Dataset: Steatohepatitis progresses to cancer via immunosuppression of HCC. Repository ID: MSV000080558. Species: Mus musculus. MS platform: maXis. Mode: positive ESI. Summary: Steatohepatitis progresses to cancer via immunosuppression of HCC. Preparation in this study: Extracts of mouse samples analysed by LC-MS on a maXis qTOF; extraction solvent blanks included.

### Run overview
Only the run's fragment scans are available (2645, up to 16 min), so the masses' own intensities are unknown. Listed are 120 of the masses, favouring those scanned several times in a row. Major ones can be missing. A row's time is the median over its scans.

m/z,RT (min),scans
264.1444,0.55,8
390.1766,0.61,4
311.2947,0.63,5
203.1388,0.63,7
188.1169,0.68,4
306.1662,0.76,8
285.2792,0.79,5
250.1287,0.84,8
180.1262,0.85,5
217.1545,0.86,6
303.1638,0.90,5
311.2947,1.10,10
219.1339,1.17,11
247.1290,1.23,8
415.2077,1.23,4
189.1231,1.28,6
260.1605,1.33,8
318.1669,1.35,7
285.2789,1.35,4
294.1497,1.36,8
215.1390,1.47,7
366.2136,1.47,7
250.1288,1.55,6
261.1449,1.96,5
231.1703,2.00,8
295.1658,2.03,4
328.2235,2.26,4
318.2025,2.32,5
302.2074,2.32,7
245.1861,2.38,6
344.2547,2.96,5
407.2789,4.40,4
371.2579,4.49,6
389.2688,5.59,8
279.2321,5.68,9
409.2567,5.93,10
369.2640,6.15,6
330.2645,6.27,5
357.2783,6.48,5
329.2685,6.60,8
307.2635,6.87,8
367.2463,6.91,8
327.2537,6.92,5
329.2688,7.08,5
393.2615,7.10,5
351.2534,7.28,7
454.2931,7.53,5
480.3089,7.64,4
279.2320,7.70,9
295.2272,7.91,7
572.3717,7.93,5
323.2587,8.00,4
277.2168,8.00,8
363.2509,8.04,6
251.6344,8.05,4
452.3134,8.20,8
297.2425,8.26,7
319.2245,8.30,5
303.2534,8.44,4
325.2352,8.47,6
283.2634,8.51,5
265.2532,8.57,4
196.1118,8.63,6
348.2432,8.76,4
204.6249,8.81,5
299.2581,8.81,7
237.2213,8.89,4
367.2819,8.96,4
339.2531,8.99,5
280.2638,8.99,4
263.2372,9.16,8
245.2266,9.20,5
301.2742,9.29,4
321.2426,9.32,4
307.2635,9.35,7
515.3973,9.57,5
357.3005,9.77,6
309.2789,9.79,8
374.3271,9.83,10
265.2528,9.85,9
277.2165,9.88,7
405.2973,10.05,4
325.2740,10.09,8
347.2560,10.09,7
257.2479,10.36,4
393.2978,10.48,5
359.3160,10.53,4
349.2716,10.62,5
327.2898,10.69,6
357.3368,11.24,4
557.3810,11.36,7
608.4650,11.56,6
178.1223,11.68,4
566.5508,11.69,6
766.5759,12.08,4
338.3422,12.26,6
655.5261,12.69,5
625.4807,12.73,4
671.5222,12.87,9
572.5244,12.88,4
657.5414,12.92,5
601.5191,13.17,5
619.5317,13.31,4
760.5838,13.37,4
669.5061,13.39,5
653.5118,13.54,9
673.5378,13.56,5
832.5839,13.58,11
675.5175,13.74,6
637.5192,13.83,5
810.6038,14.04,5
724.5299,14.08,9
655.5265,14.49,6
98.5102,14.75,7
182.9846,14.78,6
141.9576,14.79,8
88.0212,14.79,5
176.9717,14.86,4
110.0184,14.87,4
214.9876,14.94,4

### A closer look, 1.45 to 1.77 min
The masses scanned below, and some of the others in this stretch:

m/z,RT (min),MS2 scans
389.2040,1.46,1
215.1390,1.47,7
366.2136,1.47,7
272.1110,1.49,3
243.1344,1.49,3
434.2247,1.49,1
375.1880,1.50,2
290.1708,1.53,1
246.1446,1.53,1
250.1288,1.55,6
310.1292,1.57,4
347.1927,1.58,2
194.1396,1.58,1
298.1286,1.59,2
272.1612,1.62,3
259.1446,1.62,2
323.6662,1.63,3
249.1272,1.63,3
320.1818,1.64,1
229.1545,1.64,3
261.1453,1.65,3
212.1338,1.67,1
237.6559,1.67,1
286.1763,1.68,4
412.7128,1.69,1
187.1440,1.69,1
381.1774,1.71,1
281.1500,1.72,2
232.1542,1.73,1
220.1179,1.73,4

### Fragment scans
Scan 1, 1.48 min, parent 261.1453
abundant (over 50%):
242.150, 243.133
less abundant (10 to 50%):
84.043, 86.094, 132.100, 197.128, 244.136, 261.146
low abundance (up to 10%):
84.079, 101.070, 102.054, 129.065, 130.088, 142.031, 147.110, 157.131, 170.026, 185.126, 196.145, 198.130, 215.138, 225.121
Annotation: Likely formula C11H20N2O5 ([M+H]+, ion C11H21N2O5+). This scan alone may not settle the call.
Peak formulas, by exact mass: m/z 102.054 C4H8NO2+ | m/z 129.065 C5H9N2O2+ | m/z 197.128 C10H17N2O2+ loss of CH2O2 + H2O | m/z 243.133 C11H19N2O4+ loss of H2O | m/z 261.146 precursor
Chance of each structure for C11H20N2O5 [M+H]+: gamma-Glutamylleucine, CC(C)CC(NC(=O)CCC(N)C(=O)O)C(=O)O: 38% | something else: 62%

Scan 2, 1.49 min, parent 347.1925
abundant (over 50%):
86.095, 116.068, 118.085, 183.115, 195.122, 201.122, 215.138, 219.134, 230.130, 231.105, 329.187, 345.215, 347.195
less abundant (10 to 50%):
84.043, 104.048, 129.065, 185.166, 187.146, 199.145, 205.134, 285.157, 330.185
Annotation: Low-mass fragments fit 129.065 C5H9N2O2+, 118.085 C5H12NO2+.

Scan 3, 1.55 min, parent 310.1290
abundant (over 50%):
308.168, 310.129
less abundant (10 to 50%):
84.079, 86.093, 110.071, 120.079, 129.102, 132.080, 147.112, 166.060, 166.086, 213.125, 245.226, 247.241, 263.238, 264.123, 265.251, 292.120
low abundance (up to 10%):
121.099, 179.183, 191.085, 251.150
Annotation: The ion is C15H20NO6+. This scan alone may not settle the call. Some main peaks are unassigned, so the spectrum may be mixed.

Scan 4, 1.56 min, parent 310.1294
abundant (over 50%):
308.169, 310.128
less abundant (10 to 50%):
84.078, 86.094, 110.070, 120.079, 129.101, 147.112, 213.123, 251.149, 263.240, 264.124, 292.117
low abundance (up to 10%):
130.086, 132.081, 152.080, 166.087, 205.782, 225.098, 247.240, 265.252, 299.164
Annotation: Best ion formula, uncertain: C15H20NO6+. This scan alone may not settle the call.

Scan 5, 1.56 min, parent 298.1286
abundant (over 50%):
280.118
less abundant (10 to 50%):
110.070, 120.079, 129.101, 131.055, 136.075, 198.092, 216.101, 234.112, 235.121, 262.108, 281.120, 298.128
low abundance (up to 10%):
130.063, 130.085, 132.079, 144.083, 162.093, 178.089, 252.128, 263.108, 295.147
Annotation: Likely formula C14H19NO6 ([M+H]+, ion C14H20NO6+). This scan alone may not settle the call.
Peak formulas, by exact mass: m/z 120.079 C8H10N+ | m/z 130.085 C6H12NO2+ | m/z 136.075 C8H10NO+ | m/z 216.101 C13H14NO2+ | m/z 234.112 C13H16NO3+ loss of CH2O2 + H2O | m/z 280.118 C14H18NO5+ loss of H2O | m/z 298.128 precursor

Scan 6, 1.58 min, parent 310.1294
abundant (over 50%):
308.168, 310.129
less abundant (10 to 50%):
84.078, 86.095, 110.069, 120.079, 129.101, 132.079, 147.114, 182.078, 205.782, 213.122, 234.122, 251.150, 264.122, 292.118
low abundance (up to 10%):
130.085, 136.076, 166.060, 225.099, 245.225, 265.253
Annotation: The ion is C15H20NO6+. This scan alone may not settle the call.

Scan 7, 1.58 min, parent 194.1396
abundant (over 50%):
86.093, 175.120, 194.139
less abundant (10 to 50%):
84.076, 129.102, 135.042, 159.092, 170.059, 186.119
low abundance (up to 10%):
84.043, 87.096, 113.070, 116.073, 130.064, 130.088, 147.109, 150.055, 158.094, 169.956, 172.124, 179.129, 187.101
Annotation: Low-mass fragments fit 129.102 C6H13N2O+.

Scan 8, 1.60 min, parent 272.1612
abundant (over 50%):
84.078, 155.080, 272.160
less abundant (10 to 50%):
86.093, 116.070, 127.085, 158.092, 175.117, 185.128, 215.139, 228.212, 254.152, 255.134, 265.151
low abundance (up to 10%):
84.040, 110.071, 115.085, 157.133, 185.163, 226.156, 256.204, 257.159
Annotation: Best ion formula, uncertain: C12H22N3O4+. This scan alone may not settle the call.

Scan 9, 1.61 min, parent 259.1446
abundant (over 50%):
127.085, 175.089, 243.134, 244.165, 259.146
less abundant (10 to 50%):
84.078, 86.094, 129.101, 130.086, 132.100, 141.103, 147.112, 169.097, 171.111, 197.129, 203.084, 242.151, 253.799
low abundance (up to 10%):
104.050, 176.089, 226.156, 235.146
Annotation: No confident match or formula.

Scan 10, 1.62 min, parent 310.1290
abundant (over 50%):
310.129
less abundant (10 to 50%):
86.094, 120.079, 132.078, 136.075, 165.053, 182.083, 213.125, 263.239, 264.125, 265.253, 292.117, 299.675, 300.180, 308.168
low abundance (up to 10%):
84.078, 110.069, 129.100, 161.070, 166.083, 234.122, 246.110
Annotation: The ion is C15H20NO6+. This scan alone may not settle the call.

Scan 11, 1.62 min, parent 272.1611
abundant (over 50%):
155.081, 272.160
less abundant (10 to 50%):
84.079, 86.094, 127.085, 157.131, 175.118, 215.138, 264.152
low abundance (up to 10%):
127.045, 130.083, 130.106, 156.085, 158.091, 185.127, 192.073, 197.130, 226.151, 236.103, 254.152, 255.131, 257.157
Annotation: Likely formula C12H21N3O4 ([M+H]+, ion C12H22N3O4+). This scan alone may not settle the call.
Peak formulas, by exact mass: m/z 127.085 C6H11N2O+ | m/z 155.081 C7H11N2O2+ | m/z 158.091 C6H12N3O2+ | m/z 185.127 C9H17N2O2+ loss of C3H5NO2 | m/z 215.138 C10H19N2O3+ loss of C2H3NO | m/z 272.160 precursor

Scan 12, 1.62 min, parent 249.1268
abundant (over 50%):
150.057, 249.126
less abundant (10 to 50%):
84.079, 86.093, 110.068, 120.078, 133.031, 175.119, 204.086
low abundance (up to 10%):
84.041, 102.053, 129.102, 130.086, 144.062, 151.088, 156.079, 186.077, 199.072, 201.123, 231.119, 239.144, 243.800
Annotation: The ion is C10H21N2O3S+. This scan alone may not settle the call.

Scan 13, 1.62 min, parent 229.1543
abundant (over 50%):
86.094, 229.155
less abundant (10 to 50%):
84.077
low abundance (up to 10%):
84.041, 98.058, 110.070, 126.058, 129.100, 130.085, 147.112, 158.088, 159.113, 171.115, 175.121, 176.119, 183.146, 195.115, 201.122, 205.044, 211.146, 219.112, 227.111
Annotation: Best ion formula, uncertain: C11H21N2O3+. May be an in-source fragment.

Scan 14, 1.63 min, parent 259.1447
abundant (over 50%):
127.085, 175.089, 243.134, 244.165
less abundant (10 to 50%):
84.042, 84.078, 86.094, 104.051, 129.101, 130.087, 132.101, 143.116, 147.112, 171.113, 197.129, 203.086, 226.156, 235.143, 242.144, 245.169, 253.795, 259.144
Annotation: Low-mass fragments fit 147.112 C6H15N2O2+.

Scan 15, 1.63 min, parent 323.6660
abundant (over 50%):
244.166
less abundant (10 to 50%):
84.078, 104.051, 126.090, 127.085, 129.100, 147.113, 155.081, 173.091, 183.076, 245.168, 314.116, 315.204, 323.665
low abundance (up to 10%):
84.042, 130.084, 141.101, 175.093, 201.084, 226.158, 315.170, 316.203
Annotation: No annotation.

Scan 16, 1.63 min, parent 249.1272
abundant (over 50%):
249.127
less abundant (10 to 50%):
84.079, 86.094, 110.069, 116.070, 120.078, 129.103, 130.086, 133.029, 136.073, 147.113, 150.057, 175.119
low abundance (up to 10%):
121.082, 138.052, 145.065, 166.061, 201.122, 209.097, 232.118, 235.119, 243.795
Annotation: The ion is C10H21N2O3S+. This scan alone may not settle the call.

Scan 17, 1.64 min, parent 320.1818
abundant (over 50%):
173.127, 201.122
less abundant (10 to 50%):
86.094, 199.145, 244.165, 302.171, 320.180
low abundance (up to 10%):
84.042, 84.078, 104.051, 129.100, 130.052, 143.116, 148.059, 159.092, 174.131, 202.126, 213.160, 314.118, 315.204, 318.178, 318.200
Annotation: Likely formula C13H25N3O6 ([M+H]+, ion C13H26N3O6+).
Peak formulas, by exact mass: m/z 148.059 C5H10NO4+ | m/z 159.092 C10H11N2+ | m/z 173.127 C8H17N2O2+ | m/z 201.122 C9H17N2O3+ | m/z 244.165 C11H22N3O3+ loss of C2H4O3 | m/z 302.171 C13H24N3O5+ loss of H2O | m/z 320.180 precursor

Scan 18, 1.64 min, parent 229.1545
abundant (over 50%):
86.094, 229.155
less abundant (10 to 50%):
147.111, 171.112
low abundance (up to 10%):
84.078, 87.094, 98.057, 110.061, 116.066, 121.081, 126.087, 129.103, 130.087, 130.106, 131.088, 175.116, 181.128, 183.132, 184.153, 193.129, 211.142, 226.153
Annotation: Best ion formula, uncertain: C11H21N2O3+. May be an in-source fragment.

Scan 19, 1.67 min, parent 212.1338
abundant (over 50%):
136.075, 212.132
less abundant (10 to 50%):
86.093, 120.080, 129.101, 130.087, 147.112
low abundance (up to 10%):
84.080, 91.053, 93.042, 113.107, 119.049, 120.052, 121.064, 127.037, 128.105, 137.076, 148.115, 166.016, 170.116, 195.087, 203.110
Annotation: Low-mass fragments fit 147.112 C6H15N2O2+, 84.080 C5H10N+.

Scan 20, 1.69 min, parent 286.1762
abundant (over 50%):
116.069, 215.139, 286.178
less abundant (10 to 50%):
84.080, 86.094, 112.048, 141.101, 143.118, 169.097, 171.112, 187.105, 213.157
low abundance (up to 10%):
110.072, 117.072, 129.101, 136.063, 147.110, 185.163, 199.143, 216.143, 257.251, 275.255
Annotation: Low-mass fragments fit 169.097 C8H13N2O2+, 143.118 C7H15N2O+, 84.080 C5H10N+.

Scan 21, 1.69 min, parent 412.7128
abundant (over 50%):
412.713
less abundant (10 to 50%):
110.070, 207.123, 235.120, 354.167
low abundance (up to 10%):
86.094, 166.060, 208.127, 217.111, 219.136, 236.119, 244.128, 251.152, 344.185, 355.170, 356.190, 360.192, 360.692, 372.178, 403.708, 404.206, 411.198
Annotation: Not annotated.

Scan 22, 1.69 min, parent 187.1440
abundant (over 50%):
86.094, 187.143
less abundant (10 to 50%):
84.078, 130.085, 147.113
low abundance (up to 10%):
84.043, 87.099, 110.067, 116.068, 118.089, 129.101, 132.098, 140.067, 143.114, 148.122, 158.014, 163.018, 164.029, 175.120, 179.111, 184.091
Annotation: The ion is C9H19N2O2+. This scan alone may not settle the call. Some main peaks are unassigned, so the spectrum may be mixed.

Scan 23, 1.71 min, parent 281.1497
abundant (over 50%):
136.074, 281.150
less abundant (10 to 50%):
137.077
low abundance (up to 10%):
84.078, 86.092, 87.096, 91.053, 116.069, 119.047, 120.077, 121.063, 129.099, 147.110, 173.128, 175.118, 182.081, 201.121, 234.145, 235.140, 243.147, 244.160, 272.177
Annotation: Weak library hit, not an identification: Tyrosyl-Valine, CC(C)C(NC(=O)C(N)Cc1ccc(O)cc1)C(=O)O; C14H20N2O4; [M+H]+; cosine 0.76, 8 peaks.

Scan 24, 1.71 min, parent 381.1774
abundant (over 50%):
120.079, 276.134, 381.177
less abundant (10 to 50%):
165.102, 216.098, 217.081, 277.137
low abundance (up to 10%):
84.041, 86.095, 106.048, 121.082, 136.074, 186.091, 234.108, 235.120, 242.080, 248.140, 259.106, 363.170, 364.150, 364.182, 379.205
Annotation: Best ion formula, uncertain: C17H25N4O6+. This scan alone may not settle the call.
Peak formulas, by exact mass: m/z 86.095 C5H12N+ | m/z 165.102 C9H13N2O+ | m/z 186.091 C12H12NO+ | m/z 217.081 C8H13N2O5+ | m/z 234.108 C8H16N3O5+ | m/z 242.080 C14H12NO3+ | m/z 259.106 C14H15N2O3+ | m/z 276.134 C14H18N3O3+ | m/z 364.150 C17H22N3O6+ loss of NH3 | m/z 381.177 precursor

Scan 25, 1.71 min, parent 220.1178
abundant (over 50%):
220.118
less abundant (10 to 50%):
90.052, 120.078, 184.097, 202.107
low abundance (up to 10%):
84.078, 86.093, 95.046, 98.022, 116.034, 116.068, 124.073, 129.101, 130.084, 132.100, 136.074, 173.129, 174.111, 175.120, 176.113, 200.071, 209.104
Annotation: The ion is C9H18NO5+.

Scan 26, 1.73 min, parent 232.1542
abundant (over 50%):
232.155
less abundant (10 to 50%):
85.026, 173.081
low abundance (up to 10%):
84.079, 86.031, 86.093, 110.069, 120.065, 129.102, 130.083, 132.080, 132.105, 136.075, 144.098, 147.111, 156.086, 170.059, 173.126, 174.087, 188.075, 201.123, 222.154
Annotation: Mass differences fit C3H9N to 173.081. Low-mass fragments fit 120.065 C4H10NO3+.

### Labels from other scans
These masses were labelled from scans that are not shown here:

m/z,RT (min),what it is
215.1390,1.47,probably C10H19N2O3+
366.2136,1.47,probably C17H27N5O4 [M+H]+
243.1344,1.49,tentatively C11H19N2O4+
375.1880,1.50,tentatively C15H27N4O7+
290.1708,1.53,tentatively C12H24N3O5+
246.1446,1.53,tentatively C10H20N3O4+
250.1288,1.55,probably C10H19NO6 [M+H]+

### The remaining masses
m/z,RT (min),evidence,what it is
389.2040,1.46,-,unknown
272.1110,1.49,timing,probably [M+Na]+ of the molecule that gives 250.1288 (C10H19NO6)
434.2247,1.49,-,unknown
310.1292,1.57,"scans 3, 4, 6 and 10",probably C15H20NO6+ (the spectrum may be mixed)
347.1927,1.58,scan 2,unknown
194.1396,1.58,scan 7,unknown
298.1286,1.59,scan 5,probably C14H19NO6 [M+H]+
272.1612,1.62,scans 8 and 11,probably C12H21N3O4 [M+H]+
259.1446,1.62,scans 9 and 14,unknown
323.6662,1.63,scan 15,unknown
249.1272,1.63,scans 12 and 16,probably C10H21N2O3S+
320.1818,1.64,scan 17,probably C13H25N3O6 [M+H]+
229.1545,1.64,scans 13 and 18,tentatively C11H21N2O3+
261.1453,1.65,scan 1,probably C11H20N2O5 [M+H]+
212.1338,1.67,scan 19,unknown
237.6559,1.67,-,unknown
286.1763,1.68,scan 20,unknown
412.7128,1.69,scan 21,unknown
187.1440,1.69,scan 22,probably C9H19N2O2+ (the spectrum may be mixed)
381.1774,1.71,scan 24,tentatively C17H25N4O6+
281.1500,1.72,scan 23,unknown
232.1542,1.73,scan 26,unknown
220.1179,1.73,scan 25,probably C9H18NO5+

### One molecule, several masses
- At 1.55 min, 2 masses probably come from one molecule, C10H19NO6: 250.1288 [M+H]+ and 272.1110 [M+Na]+.